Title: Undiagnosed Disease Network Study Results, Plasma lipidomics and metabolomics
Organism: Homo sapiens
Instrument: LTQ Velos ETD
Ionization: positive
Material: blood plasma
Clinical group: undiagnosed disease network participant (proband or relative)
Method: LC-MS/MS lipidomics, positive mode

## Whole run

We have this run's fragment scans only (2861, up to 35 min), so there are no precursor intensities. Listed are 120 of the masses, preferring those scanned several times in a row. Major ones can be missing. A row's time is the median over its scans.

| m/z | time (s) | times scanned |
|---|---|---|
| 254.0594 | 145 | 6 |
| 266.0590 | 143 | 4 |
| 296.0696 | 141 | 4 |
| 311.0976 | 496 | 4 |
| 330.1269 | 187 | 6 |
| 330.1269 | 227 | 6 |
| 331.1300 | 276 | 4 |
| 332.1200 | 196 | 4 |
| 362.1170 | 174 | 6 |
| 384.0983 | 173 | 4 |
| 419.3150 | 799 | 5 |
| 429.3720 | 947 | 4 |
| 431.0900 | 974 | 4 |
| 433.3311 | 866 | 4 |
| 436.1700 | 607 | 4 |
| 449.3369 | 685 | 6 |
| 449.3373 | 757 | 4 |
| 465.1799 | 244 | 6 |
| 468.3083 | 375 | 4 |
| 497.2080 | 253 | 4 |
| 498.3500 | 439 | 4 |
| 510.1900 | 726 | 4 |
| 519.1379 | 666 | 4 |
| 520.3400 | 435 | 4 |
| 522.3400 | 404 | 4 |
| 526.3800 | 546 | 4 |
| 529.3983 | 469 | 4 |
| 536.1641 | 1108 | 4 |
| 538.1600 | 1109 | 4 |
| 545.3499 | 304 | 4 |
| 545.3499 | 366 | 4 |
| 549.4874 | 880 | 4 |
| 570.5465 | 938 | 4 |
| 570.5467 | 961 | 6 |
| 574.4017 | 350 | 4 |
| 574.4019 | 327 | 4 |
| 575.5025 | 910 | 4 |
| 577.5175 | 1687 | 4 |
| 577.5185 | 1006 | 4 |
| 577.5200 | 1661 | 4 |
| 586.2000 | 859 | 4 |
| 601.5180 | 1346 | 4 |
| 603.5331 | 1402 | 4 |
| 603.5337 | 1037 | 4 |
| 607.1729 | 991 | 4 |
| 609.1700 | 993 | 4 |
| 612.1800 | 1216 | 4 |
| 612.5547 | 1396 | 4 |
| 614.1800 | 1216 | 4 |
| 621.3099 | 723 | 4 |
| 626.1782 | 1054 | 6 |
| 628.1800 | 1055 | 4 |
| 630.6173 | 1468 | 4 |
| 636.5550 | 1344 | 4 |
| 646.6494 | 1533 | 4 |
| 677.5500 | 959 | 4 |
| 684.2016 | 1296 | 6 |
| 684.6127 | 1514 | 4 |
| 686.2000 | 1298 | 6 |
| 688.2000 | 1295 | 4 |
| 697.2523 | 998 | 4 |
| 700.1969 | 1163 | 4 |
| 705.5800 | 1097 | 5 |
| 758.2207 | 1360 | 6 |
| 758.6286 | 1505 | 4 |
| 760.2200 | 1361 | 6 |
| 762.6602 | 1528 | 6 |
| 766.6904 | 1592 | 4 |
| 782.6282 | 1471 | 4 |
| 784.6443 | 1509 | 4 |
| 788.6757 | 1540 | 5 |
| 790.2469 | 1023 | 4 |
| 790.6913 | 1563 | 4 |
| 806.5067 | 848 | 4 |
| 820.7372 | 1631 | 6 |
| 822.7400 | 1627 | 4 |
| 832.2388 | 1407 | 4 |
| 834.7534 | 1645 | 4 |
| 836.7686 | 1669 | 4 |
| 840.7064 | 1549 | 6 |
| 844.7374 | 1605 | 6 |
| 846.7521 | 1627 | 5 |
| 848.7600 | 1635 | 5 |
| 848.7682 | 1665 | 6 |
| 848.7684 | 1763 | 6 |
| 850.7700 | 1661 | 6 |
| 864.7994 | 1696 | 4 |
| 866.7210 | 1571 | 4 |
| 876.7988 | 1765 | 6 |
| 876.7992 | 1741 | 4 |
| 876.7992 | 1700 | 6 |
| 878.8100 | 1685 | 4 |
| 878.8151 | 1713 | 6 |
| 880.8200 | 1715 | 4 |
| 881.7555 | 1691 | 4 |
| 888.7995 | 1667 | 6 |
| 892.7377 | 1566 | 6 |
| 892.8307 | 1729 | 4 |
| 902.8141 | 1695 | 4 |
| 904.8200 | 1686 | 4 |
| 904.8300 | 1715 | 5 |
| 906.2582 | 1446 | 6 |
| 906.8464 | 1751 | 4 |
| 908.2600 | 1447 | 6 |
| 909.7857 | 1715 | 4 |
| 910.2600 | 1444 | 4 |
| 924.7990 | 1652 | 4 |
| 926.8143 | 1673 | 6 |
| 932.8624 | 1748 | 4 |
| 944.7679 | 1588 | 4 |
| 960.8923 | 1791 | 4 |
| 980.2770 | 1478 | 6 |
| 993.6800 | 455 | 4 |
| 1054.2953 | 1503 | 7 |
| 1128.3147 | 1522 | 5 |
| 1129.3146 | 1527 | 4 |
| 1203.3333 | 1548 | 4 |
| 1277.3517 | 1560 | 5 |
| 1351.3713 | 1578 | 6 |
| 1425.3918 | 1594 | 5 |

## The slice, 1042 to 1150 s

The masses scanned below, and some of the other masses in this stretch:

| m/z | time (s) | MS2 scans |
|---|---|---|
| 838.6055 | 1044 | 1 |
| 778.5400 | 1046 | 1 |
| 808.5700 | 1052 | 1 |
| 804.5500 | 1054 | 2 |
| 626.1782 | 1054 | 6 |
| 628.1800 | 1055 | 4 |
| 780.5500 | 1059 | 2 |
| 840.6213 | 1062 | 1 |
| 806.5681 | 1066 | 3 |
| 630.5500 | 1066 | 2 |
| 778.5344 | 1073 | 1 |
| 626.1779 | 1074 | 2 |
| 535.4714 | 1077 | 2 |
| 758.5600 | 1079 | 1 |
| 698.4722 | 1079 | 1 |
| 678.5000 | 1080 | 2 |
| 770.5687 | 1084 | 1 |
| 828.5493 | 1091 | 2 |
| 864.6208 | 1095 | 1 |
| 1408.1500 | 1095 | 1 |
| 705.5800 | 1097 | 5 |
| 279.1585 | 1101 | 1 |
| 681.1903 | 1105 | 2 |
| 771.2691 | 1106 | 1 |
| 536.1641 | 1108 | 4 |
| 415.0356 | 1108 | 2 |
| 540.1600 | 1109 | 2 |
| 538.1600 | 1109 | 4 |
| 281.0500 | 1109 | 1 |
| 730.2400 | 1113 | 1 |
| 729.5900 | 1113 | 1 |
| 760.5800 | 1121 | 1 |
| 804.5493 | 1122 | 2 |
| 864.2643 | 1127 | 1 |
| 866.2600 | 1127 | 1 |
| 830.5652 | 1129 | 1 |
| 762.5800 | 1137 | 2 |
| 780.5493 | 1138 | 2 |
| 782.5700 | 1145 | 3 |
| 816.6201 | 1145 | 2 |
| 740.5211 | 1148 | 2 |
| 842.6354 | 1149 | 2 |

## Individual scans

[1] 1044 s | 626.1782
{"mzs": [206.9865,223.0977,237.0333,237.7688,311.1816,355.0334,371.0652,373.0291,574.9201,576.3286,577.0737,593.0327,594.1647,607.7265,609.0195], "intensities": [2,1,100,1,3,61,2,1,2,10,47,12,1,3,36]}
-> Reads as siloxane background ion. A better scan would help confirm this.

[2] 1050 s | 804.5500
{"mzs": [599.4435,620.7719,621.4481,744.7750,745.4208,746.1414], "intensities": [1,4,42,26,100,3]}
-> The ion is C44H80NNaO8P+. A better scan would help confirm this. Much of the strong signal is not assigned to this ion.

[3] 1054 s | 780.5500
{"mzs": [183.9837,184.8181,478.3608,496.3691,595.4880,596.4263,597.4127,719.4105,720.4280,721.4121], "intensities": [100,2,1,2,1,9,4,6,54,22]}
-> Best ion formula, uncertain: C44H79NO8P+. Much of the strong signal is not assigned to this ion.

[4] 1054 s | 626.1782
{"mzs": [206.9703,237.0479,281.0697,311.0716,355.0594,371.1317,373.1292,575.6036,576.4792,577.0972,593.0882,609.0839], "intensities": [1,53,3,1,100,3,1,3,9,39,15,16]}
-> Reads as siloxane background ion. A better scan would help confirm this.

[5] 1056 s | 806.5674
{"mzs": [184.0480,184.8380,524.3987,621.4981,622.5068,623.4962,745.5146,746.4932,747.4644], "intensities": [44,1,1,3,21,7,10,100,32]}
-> Best ion formula, uncertain: C46H81NO8P+. A better scan would help confirm this.

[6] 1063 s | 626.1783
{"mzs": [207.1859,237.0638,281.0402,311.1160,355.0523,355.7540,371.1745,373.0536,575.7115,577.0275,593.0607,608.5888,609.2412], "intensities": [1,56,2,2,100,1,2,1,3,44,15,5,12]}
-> Reads as siloxane background ion. A better scan would help confirm this.

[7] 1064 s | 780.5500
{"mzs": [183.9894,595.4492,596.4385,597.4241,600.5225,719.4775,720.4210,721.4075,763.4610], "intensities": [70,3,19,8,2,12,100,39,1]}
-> Best ion formula, uncertain: C44H79NO8P+. Much of the strong signal is not assigned to this ion.

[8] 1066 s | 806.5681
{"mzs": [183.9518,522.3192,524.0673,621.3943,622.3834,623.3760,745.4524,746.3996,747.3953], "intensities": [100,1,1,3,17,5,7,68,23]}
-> Best ion formula, uncertain: C46H81NO8P+. A better scan would help confirm this. Much of the strong signal is not assigned to this ion.

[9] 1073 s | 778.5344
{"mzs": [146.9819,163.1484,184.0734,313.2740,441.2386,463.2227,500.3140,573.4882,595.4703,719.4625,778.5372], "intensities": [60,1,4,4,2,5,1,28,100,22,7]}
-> Best ion formula, uncertain: C42H78NNaO8P+. Class: Glycerophospholipids.
Fragment ions: 146.9819: C2H5NaO4P+ | 463.2227: C23H37NaO6P+ | 719.4625: C39H69NaO8P+ (loss of C3H9N) | 778.5372: C42H78NNaO8P+ precursor

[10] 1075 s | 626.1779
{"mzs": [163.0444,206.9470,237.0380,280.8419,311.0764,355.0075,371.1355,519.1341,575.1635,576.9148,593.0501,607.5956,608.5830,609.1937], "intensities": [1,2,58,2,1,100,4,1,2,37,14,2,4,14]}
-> Reads as siloxane background ion. A better scan would help confirm this.

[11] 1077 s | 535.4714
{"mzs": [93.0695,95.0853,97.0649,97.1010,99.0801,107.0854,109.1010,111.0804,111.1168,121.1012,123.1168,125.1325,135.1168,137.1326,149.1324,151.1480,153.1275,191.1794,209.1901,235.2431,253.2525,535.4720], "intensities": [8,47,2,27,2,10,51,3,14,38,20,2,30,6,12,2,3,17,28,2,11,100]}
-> The ion is C34H63O4+. Class: Glycerolipids.
Fragment ions: 93.0695: C7H9+ | 95.0853: C7H11+ | 97.0649: C6H9O+ | 97.1010: C7H13+ | 107.0854: C8H11+ | 109.1010: C8H13+ | 111.0804: C7H11O+ | 111.1168: C8H15+ | 121.1012: C9H13+ | 123.1168: C9H15+ | 135.1168: C10H15+ | 137.1326: C10H17+ | 149.1324: C11H17+ | 151.1480: C11H19+ | 153.1275: C10H17O+ | 191.1794: C14H23+ | 209.1901: C14H25O+ | 235.2431: C17H31+ | 253.2525: C17H33O+ | 535.4720: C34H63O4+ precursor

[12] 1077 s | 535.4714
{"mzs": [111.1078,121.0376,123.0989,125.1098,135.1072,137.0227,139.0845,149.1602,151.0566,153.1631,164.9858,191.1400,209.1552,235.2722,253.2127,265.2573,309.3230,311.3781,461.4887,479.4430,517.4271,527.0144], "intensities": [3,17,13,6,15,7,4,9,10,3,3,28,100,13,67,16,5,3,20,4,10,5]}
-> The ion is C34H63O4+. A better scan would help confirm this. Much of the strong signal is not assigned to this ion.

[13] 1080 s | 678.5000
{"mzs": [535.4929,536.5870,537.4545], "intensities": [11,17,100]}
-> Best ion formula, uncertain: C44H69ClNO2+. A better scan would help confirm this.
Fragment ions: 537.4545: C36H59NO2+•

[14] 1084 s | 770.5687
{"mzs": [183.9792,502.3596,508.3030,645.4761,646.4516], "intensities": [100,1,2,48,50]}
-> Best ion formula, uncertain: C43H81NO8P+. Class: Glycerophospholipids. A better scan would help confirm this.

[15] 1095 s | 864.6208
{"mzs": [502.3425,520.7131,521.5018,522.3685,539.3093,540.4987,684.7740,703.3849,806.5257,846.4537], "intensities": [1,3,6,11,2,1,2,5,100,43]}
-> Best ion formula, uncertain: C46H88NO13+. The selected precursor is its M+2 isotope peak.

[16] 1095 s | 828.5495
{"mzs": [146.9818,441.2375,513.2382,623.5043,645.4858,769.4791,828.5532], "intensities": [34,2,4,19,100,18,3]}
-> C46H80NNaO8P+; most likely C46H80NO8P as [M+Na]+. No structure assigned. Class: Glycerophospholipids.
Fragment ions: 146.9818: C2H5NaO4P+ | 513.2382: C27H39NaO6P+ | 769.4791: C43H71NaO8P+ (loss of C3H9N) | 828.5532: C46H80NNaO8P+ precursor

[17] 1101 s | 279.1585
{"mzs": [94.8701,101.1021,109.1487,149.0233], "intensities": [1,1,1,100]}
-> C16H23O4+; most likely C16H22O4 as [M+H]+. No structure assigned. Class: Benzene and substituted derivatives.
Fragment ions: 149.0233: C8H5O3+
Structure candidates for C16H22O4 [M+H]+, most likely first: Dibutyl phthalate, CCCCOC(=O)c1ccccc1C(=O)OCCCC: 27% | Diisobutyl phthalate, CC(C)COC(=O)c1ccccc1C(=O)OCC(C)C: 6% | Octyl hydrogen phthalate, CCCCCCCCOC(=O)c1ccccc1C(=O)O: 5% | not listed: 62%

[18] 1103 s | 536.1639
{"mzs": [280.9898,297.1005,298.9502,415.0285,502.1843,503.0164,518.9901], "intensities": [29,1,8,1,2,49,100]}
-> Reads as siloxane background ion. A better scan would help confirm this.

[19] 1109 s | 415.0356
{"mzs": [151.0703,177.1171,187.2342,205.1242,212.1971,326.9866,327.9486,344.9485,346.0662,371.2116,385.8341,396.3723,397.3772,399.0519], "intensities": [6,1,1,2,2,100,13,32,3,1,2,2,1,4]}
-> Reads as inorganic or metal-containing ion.

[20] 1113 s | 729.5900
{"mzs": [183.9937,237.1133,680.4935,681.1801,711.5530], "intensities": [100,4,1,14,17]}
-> Best ion formula, uncertain: C41H82N2O6P+. A better scan would help confirm this.

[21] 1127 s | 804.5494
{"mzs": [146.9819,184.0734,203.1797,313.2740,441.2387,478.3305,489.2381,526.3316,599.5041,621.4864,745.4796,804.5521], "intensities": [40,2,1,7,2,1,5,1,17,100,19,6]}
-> C44H80NNaO8P+; most likely C44H80NO8P as [M+Na]+. No structure assigned. Class: Glycerophospholipids.
Fragment ions: 146.9819: C2H5NaO4P+ | 313.2740: C19H37O3+ | 489.2381: C25H39NaO6P+ | 745.4796: C41H71NaO8P+ (loss of C3H9N) | 804.5521: C44H80NNaO8P+ precursor

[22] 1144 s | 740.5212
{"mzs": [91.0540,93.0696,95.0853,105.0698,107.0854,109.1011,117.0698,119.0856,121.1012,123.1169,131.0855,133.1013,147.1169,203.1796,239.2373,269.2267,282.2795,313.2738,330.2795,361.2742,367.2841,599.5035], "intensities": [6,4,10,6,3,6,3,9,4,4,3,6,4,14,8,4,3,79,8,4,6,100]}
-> Lipid: PE 36:4 (C41H74NO8P, [M+H]+). Only the total of carbons and double bonds is known.
Fragment ions: 91.0540: C7H7+ | 93.0696: C7H9+ | 95.0853: C7H11+ | 105.0698: C8H9+ | 109.1011: C8H13+ | 119.0856: C9H11+ | 123.1169: C9H15+ | 133.1013: C10H13+ | 203.1796: C15H23+ | 239.2373: C16H31O+ | 269.2267: C20H29+ | 313.2738: C19H37O3+ | 330.2795: C22H36NO+ | 367.2841: C22H39O4+ | 599.5035: C39H67O4+

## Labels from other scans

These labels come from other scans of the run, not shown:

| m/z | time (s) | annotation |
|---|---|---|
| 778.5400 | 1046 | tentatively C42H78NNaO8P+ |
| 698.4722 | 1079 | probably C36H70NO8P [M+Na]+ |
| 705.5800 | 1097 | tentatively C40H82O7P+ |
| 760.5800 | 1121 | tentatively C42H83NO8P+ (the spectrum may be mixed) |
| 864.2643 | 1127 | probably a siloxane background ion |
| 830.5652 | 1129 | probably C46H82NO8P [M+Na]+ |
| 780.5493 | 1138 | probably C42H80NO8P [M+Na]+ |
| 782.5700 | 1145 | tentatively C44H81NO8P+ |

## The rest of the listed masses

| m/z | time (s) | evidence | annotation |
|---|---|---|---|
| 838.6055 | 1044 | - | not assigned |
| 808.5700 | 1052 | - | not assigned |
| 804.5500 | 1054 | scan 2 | probably C44H80NNaO8P+ (the spectrum may be mixed) |
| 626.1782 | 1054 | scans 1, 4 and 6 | probably a siloxane background ion |
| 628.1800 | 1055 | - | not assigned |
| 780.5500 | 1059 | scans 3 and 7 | tentatively C44H79NO8P+ (the spectrum may be mixed) |
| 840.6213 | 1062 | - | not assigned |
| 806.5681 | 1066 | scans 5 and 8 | tentatively C46H81NO8P+ |
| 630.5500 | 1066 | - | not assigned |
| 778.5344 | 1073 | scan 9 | tentatively C42H78NNaO8P+ |
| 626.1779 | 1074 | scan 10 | probably a siloxane background ion |
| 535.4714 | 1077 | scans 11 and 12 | C34H63O4+ |
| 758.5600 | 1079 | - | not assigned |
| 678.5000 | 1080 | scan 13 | tentatively C44H69ClNO2+ |
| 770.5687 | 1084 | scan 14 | tentatively C43H81NO8P+ |
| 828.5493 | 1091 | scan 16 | probably C46H80NO8P [M+Na]+ |
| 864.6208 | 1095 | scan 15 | perhaps an isotope peak of C46H88NO13+ |
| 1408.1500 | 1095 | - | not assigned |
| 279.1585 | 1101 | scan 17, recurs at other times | probably C16H22O4 [M+H]+ (perhaps background, or a peak's tail) |
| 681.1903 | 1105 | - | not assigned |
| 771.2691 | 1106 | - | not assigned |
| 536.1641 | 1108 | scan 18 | probably a siloxane background ion |
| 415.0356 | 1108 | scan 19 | probably an inorganic or metal-containing ion |
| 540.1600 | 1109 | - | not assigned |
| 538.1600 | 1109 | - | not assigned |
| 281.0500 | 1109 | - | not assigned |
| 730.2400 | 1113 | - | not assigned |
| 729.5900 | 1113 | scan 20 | tentatively C41H82N2O6P+ |
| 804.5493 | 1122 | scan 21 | probably C44H80NO8P [M+Na]+ |
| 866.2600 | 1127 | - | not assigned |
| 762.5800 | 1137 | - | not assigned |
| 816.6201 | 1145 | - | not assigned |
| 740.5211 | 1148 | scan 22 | PE 36:4, C41H74NO8P [M+H]+ |
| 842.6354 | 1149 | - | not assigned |